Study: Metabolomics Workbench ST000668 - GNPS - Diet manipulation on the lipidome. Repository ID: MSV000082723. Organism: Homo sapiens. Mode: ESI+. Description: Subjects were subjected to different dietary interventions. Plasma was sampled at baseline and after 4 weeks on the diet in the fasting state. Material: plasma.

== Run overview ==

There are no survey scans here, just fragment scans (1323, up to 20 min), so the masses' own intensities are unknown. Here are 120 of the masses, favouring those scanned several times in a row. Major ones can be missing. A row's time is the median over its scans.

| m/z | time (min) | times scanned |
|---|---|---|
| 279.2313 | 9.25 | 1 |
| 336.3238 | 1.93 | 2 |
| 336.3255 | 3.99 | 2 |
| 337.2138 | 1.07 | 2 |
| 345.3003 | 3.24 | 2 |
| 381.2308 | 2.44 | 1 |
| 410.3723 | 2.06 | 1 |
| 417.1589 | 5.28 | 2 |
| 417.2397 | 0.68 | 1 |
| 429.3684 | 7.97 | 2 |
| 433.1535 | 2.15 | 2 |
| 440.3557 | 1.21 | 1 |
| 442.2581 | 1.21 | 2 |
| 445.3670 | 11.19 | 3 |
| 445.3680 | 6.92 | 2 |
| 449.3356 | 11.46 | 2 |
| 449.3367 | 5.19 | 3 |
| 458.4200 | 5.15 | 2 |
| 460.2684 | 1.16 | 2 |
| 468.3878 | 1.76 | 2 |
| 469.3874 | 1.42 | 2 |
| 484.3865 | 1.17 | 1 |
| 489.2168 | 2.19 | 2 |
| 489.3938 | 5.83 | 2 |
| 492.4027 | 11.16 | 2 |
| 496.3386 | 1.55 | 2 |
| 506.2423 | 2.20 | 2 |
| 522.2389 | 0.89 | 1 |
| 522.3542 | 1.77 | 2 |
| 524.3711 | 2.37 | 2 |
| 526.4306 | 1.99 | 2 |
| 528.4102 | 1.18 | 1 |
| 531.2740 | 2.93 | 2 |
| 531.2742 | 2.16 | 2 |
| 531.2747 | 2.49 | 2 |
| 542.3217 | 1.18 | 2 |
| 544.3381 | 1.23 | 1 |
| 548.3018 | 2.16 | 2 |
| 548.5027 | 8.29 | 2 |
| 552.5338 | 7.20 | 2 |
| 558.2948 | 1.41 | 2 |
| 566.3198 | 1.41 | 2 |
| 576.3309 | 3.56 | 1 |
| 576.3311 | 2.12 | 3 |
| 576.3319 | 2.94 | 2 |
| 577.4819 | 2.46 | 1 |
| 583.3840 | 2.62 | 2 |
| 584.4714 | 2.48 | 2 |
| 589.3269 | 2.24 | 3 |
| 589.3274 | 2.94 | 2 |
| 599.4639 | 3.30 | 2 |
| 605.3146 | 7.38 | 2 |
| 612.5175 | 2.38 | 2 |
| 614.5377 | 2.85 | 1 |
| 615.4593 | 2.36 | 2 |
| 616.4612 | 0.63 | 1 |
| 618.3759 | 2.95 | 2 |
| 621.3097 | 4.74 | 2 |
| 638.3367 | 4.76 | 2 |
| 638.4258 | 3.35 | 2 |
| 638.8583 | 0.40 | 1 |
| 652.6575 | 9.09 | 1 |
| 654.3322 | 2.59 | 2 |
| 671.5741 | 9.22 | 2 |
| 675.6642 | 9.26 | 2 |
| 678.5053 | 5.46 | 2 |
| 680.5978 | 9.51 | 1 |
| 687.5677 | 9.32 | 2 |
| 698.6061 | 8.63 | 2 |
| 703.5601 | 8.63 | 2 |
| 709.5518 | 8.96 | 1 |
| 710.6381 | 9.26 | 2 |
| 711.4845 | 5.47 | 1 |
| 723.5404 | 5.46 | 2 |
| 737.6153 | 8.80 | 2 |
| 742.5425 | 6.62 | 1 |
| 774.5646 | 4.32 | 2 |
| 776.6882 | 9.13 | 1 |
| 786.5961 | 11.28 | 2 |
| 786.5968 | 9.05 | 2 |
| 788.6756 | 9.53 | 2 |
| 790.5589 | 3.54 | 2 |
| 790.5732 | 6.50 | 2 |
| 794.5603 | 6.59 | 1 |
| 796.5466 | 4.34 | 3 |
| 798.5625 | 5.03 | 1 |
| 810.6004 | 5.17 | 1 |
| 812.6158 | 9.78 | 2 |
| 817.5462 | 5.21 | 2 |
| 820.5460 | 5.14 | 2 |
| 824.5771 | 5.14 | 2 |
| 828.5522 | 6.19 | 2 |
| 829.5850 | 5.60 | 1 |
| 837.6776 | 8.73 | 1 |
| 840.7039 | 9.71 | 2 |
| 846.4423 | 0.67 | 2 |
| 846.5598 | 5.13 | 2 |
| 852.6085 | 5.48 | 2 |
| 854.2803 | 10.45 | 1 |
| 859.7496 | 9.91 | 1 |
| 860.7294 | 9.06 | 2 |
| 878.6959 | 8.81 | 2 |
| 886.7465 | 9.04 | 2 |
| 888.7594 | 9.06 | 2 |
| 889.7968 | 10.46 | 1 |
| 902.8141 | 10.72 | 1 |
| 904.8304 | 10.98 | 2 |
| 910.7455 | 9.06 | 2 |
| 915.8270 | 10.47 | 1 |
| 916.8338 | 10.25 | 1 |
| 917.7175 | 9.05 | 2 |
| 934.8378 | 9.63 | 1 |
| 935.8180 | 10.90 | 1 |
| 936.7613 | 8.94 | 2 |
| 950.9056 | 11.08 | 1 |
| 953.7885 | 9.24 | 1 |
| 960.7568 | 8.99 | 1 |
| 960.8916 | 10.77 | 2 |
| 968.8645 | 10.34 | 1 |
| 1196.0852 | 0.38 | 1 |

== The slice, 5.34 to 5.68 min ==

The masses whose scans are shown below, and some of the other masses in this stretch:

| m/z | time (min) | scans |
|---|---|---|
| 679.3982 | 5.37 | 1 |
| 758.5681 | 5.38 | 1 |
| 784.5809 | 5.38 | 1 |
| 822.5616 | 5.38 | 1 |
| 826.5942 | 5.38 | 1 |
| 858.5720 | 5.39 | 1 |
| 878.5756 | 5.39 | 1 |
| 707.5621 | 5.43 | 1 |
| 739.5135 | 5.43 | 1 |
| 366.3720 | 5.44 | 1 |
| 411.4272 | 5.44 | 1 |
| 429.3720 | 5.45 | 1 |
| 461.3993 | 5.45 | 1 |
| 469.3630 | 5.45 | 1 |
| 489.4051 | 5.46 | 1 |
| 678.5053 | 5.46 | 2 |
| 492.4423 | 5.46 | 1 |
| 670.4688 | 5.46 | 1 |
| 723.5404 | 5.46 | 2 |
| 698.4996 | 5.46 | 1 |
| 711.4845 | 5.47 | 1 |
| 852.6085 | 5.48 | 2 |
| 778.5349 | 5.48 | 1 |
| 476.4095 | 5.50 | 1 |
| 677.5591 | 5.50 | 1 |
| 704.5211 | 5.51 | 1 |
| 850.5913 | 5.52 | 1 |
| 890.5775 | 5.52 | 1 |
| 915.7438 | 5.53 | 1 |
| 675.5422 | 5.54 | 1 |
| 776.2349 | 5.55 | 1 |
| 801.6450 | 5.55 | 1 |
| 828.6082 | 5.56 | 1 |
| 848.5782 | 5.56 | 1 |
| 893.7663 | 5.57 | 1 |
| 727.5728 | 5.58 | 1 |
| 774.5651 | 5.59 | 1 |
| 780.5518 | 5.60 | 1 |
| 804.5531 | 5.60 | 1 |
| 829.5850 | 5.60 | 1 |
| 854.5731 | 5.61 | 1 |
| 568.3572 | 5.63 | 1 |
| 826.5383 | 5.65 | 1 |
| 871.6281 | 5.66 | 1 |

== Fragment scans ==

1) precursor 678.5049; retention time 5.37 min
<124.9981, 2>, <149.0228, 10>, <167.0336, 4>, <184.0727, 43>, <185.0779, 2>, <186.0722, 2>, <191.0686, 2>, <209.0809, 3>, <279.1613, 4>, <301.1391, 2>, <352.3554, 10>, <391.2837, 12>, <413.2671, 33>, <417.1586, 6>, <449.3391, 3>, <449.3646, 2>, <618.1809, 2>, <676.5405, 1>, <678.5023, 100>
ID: Level 3: PC 28:0 | C36H72NO8P | [M+H]+.
Assigned peaks: 678.5023: C36H73NO8P+ (precursor); 449.3391: C24H50O5P+; 413.2671: C19H42O7P+; 352.3554: C23H46NO+; 301.1391: C11H26O7P+; 209.0809: C11H13O4+; 184.0727: C5H15NO4P+; 167.0336: C8H7O4+; 149.0228: C8H5O3+

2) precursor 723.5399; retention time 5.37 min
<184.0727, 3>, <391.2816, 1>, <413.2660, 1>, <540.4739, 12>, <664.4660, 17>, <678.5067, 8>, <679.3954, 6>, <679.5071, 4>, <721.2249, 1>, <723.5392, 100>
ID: Likely formula C39H77N2O6P ([M+Na]+, ion C39H77N2NaO6P+). Confidence 0.91. Class: Sphingolipids.
Assigned peaks: 723.5392: C39H77N2NaO6P+ (precursor); 664.4660: C36H68NNaO6P+ (loss of C3H9N)

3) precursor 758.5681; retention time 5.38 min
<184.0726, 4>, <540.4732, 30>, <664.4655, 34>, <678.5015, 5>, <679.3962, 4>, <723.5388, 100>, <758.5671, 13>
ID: Tentative composition C42H81NO8P+. This scan alone may not settle the call.

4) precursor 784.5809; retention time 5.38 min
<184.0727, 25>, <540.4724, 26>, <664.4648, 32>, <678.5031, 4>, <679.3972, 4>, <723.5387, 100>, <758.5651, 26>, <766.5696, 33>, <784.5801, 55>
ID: Tentative composition C44H83NO8P+. This scan alone may not settle the call.

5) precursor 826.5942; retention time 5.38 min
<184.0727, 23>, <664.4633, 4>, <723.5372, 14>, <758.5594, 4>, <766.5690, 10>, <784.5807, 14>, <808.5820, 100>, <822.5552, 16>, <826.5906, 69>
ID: Tentatively the lipid PC 38:4;O (C46H84NO9P, [M+H]+). This scan alone may not settle the call. Confidence 0.69.
Assigned peaks: 826.5906: C46H85NO9P+ (precursor); 808.5820: C46H83NO8P+ (loss of H2O); 784.5807: C44H83NO8P+ (loss of C2H2O); 766.5690: C44H81NO7P+ (loss of C2H4O2); 184.0727: C5H15NO4P+

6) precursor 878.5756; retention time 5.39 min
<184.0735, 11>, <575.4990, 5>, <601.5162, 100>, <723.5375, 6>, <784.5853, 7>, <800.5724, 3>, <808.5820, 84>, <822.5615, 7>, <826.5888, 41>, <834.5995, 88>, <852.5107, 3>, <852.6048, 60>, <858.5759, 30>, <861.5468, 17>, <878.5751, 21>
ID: Fragments are those of a phosphatidylinositol. Mass fits PI 36:3, C45H81O13P, as [M+NH4]+.
Assigned peaks: 878.5751: C45H85NO13P+ (precursor); 861.5468: C45H82O13P+ (loss of NH3); 723.5375: C42H75O9+; 601.5162: C39H69O4+

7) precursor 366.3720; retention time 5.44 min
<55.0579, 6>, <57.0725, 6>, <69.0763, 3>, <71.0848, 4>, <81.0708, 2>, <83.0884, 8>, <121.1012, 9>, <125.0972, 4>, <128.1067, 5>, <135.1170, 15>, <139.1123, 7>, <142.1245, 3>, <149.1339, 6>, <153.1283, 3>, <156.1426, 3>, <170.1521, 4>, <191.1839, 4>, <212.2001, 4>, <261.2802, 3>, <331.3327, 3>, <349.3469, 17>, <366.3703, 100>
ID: Likely the lipid FA 24:1 amide (C24H47NO, [M+H]+).

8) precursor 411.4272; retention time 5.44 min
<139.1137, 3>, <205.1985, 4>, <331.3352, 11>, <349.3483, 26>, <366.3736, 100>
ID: Tentative composition C26H55N2O+. This scan alone may not settle the call. Confidence 0.73.
Structure candidates for C26H54N2O [M+H]+, most likely first: N-[2-(dimethylamino)ethyl]docosanamide, CCCCCCCCCCCCCCCCCCCCCC(=O)NCCN(C)C, p=0.11; other, p=0.89
Assigned peaks: 366.3736: C24H48NO+ (loss of C2H7N)

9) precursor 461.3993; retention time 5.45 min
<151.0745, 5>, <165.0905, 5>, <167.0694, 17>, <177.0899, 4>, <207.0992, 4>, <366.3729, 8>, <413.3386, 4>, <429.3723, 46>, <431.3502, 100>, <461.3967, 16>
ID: Likely formula C30H52O3 ([M+H]+, ion C30H53O3+). This scan alone may not settle the call. Confidence 0.78.
Structure candidates for C30H52O3 [M+H]+, most likely first: COCc1c(C)c2c(c(C)c1O)CCC(C)(CCCC(C)CCCC(C)CCCC(C)C)O2, p=0.06; COC(C)(CCCC(C)CCCC(C)CCCC(C)C)CCC1=C(C)C(=O)C(C)=C(C)C1=O, p=0.06; COCc1c(C)c(C)c(O)c2c1OC(C)(CCCC(C)CCCC(C)CCCC(C)C)CC2, p=0.05; COC1Cc2c(C)c(O)c(C)c(C)c2OC1(C)CCCC(C)CCCC(C)CCCC(C)C, p=0.05; other, p=0.78
Assigned peaks: 461.3967: C30H53O3+ (precursor); 431.3502: C28H47O3+ (loss of C2H6); 429.3723: C29H49O2+ (loss of CH4O); 177.0899: C11H13O2+; 167.0694: C9H11O3+; 165.0905: C10H13O2+; 151.0745: C9H11O2+

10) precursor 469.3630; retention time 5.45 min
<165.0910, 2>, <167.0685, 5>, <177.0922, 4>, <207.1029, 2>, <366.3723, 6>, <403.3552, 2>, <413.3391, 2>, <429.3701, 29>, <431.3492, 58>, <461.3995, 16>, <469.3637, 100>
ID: Tentative formulas, best first: C26H49N2O5+, score 0.29. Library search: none.

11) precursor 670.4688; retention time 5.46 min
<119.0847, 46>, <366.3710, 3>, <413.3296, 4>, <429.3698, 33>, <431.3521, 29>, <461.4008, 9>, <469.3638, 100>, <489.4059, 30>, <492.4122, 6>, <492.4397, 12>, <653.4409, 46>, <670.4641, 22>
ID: Likely formula C40H60O7 ([M+NH4]+, ion C40H64NO7+). This scan alone may not settle the call. Confidence 0.71.
Structure candidates for C40H60O7 [M+NH4]+, most likely first: CCCCCCCCCCCCCCCCCC(=O)OCC(O)C1OC(c2ccc(C)cc2)OC2COC(c3ccc(C)cc3)OC21, p=0.27; other, p=0.73
Assigned peaks: 670.4641: C40H64NO7+ (precursor); 653.4409: C40H61O7+ (loss of NH3); 492.4397: C31H58NO3+; 489.4059: C35H53O+; 431.3521: C28H47O3+; 429.3698: C29H49O2+; 119.0847: C9H11+

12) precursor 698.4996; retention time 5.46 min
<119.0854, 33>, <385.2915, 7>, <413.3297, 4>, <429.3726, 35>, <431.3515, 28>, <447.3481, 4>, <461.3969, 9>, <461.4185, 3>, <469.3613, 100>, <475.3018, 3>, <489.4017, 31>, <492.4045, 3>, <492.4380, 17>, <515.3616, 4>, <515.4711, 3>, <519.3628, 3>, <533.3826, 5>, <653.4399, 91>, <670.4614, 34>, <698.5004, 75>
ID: Losses from the precursor: C2H7N to 653.4399. Low-mass fragments fit 119.0854 C9H11+. No confident formula. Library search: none.

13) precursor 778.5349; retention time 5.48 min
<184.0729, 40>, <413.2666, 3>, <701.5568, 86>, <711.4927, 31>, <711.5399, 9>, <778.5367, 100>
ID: Composition C44H77NO8P+; not identified further.

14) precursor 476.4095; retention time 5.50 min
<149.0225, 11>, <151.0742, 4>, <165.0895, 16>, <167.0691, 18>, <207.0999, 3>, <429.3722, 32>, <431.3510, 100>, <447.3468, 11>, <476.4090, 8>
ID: Losses from the precursor: C2H7N to 431.3510. Tentative formulas, best first: C30H54NO3+, score 0.79. If right, neutral C30H53NO3, [M+H]+. Under C30H54NO3+: fragments: 431.3510 C28H47O3+, 429.3722 C29H49O2+, 167.0691 C9H11O3+, 151.0742 C9H11O2+, 149.0225 C8H5O3+. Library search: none.

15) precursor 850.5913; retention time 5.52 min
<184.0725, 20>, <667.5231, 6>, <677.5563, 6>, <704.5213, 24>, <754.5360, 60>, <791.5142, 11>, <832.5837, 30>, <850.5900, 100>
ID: Tentatively the lipid PC 40:6;O (C48H84NO9P, [M+H]+). Confidence 0.68.
Assigned peaks: 850.5900: C48H85NO9P+ (precursor); 832.5837: C48H83NO8P+ (loss of H2O); 754.5360: C42H77NO8P+ (loss of C6H8O); 184.0725: C5H15NO4P+

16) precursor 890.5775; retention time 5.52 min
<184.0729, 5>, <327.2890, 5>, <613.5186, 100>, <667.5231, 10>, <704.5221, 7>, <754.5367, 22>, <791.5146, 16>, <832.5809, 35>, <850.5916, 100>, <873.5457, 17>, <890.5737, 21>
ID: Tentative composition C46H85NO13P+. This scan alone may not settle the call. Confidence 0.72.
Assigned peaks: 890.5737: C46H85NO13P+ (precursor); 873.5457: C46H82O13P+ (loss of NH3); 754.5367: C42H77NO8P+; 613.5186: C40H69O4+; 327.2890: C20H39O3+; 184.0729: C5H15NO4P+

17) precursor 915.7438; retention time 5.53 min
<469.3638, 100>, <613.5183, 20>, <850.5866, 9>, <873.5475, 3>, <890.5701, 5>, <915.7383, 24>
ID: Tentative composition C58H100NaO6+. This scan alone may not settle the call. Confidence 0.57.
Assigned peaks: 915.7383: C58H100NaO6+ (precursor); 469.3638: C29H50NaO3+

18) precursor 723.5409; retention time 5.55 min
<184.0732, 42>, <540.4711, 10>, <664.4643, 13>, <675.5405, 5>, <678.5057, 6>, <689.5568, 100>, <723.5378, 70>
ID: Tentative composition C39H77N2NaO6P+.

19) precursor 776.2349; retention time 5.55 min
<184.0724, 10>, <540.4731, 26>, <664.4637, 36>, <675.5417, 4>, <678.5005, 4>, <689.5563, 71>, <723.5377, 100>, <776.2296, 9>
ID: Reads as siloxane background ion. This scan alone may not settle the call. Confidence 0.93.

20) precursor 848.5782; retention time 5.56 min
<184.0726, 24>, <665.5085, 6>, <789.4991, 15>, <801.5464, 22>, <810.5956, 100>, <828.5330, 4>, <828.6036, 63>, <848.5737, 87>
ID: Tentative composition C48H83NO9P+. Some main peaks are unassigned, so the spectrum may be mixed.

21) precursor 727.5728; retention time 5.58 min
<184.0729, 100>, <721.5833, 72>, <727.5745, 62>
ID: Level 3: SM 36:3;O2 | C41H79N2O6P | [M+H]+.
Assigned peaks: 727.5745: C41H80N2O6P+ (precursor); 184.0729: C5H15NO4P+

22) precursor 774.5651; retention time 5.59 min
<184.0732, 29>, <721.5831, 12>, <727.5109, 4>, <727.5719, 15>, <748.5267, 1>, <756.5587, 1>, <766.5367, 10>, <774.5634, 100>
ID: Likely formula C42H80NO9P ([M+H]+, ion C42H81NO9P+).

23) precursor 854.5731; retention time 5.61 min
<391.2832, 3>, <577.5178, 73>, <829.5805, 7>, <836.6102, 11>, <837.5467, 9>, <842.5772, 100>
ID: Tentative composition C43H85NO13P+. Confidence 0.90. Class: Glycerophospholipids.
Assigned peaks: 837.5467: C43H82O13P+ (loss of NH3); 577.5178: C37H69O4+

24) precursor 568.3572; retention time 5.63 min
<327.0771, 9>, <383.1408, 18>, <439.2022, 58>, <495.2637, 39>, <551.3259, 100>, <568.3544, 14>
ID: Likely formula C34H47O4P ([M+NH4]+, ion C34H51NO4P+). Confidence 0.90.
Structure candidates for C34H47O4P [M+NH4]+, most likely first: bis(2,4-ditert-butylphenyl) phenyl phosphate, CC(C)(C)c1ccc(OP(=O)(Oc2ccccc2)Oc2ccc(C(C)(C)C)cc2C(C)(C)C)c(C(C)(C)C)c1, p=0.22; CC(C)(C)c1ccc(OP(=O)(Oc2ccc(C(C)(C)C)cc2)Oc2ccc(C(C)(C)C)cc2C(C)(C)C)cc1 (in silico), p=0.12; other, p=0.66
Assigned peaks: 568.3544: C34H51NO4P+ (precursor); 551.3259: C34H48O4P+ (loss of NH3); 495.2637: C30H40O4P+ (loss of C4H11N); 439.2022: C26H32O4P+; 383.1408: C22H24O4P+; 327.0771: C18H16O4P+

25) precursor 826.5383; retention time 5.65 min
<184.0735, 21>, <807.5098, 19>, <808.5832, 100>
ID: Tentative composition C46H78NNaO8P+. This scan alone may not settle the call.

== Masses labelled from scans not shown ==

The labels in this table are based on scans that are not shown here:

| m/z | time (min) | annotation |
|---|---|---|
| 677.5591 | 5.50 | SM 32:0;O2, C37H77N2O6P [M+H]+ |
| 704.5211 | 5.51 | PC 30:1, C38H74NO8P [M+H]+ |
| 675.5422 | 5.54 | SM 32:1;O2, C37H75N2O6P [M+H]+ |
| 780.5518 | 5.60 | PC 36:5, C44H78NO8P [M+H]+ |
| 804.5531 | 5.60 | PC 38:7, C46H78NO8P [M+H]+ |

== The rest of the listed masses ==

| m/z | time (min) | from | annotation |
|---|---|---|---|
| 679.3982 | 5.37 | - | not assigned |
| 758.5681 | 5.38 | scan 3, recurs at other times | tentatively C42H81NO8P+ (perhaps background, or a peak's tail) |
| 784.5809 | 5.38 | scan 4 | tentatively C44H83NO8P+ |
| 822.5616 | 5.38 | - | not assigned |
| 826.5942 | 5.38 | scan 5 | tentatively PC 38:4;O, C46H84NO9P [M+H]+ |
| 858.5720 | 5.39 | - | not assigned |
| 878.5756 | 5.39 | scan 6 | PI 36:3, C45H81O13P [M+NH4]+ |
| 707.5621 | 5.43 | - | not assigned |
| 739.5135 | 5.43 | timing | probably [M+K]+ of the molecule that gives 723.5404 (C39H77N2O6P) |
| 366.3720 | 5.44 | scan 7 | likely FA 24:1 amide, C24H47NO [M+H]+, usually a lab contaminant |
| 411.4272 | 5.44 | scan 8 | tentatively C26H55N2O+ |
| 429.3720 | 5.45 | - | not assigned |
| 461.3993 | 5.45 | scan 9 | probably C30H52O3 [M+H]+ |
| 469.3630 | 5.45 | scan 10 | not assigned |
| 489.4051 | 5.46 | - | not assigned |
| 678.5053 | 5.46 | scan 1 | PC 28:0, C36H72NO8P [M+H]+ |
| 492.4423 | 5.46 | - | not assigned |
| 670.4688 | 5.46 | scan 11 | probably C40H60O7 [M+NH4]+ |
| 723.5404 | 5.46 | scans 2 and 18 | probably C39H77N2O6P [M+Na]+ |
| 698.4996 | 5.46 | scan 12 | not assigned |
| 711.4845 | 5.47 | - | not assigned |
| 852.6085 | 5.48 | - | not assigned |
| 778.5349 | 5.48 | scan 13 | probably C44H77NO8P+ |
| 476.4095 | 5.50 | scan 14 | not assigned |
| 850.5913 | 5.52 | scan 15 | tentatively PC 40:6;O, C48H84NO9P [M+H]+ |
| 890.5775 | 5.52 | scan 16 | tentatively C46H85NO13P+ |
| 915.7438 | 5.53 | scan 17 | tentatively C58H100NaO6+ |
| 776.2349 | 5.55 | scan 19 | probably a siloxane background ion |
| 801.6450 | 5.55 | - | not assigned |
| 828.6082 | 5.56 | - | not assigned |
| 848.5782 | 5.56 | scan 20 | tentatively C48H83NO9P+ (the spectrum may be mixed) |
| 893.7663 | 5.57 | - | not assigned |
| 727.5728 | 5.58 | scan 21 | SM 36:3;O2, C41H79N2O6P [M+H]+ |
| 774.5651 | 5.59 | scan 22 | probably C42H80NO9P [M+H]+ |
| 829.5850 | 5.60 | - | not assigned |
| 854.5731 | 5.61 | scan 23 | tentatively C43H85NO13P+ |
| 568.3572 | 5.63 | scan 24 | probably C34H47O4P [M+NH4]+ |
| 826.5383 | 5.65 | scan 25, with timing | probably [M+Na]+ of the molecule that gives 804.5531 (PC 38:7) |
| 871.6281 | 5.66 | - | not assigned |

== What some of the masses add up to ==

- At 5.46 min, 2 masses probably come from one molecule, C39H77N2O6P: 723.5404 [M+Na]+ and 739.5135 [M+K]+.
- At 5.60 min, 2 masses probably come from one molecule, PC 38:7 (C46H78NO8P): 804.5531 [M+H]+ and 826.5383 [M+Na]+.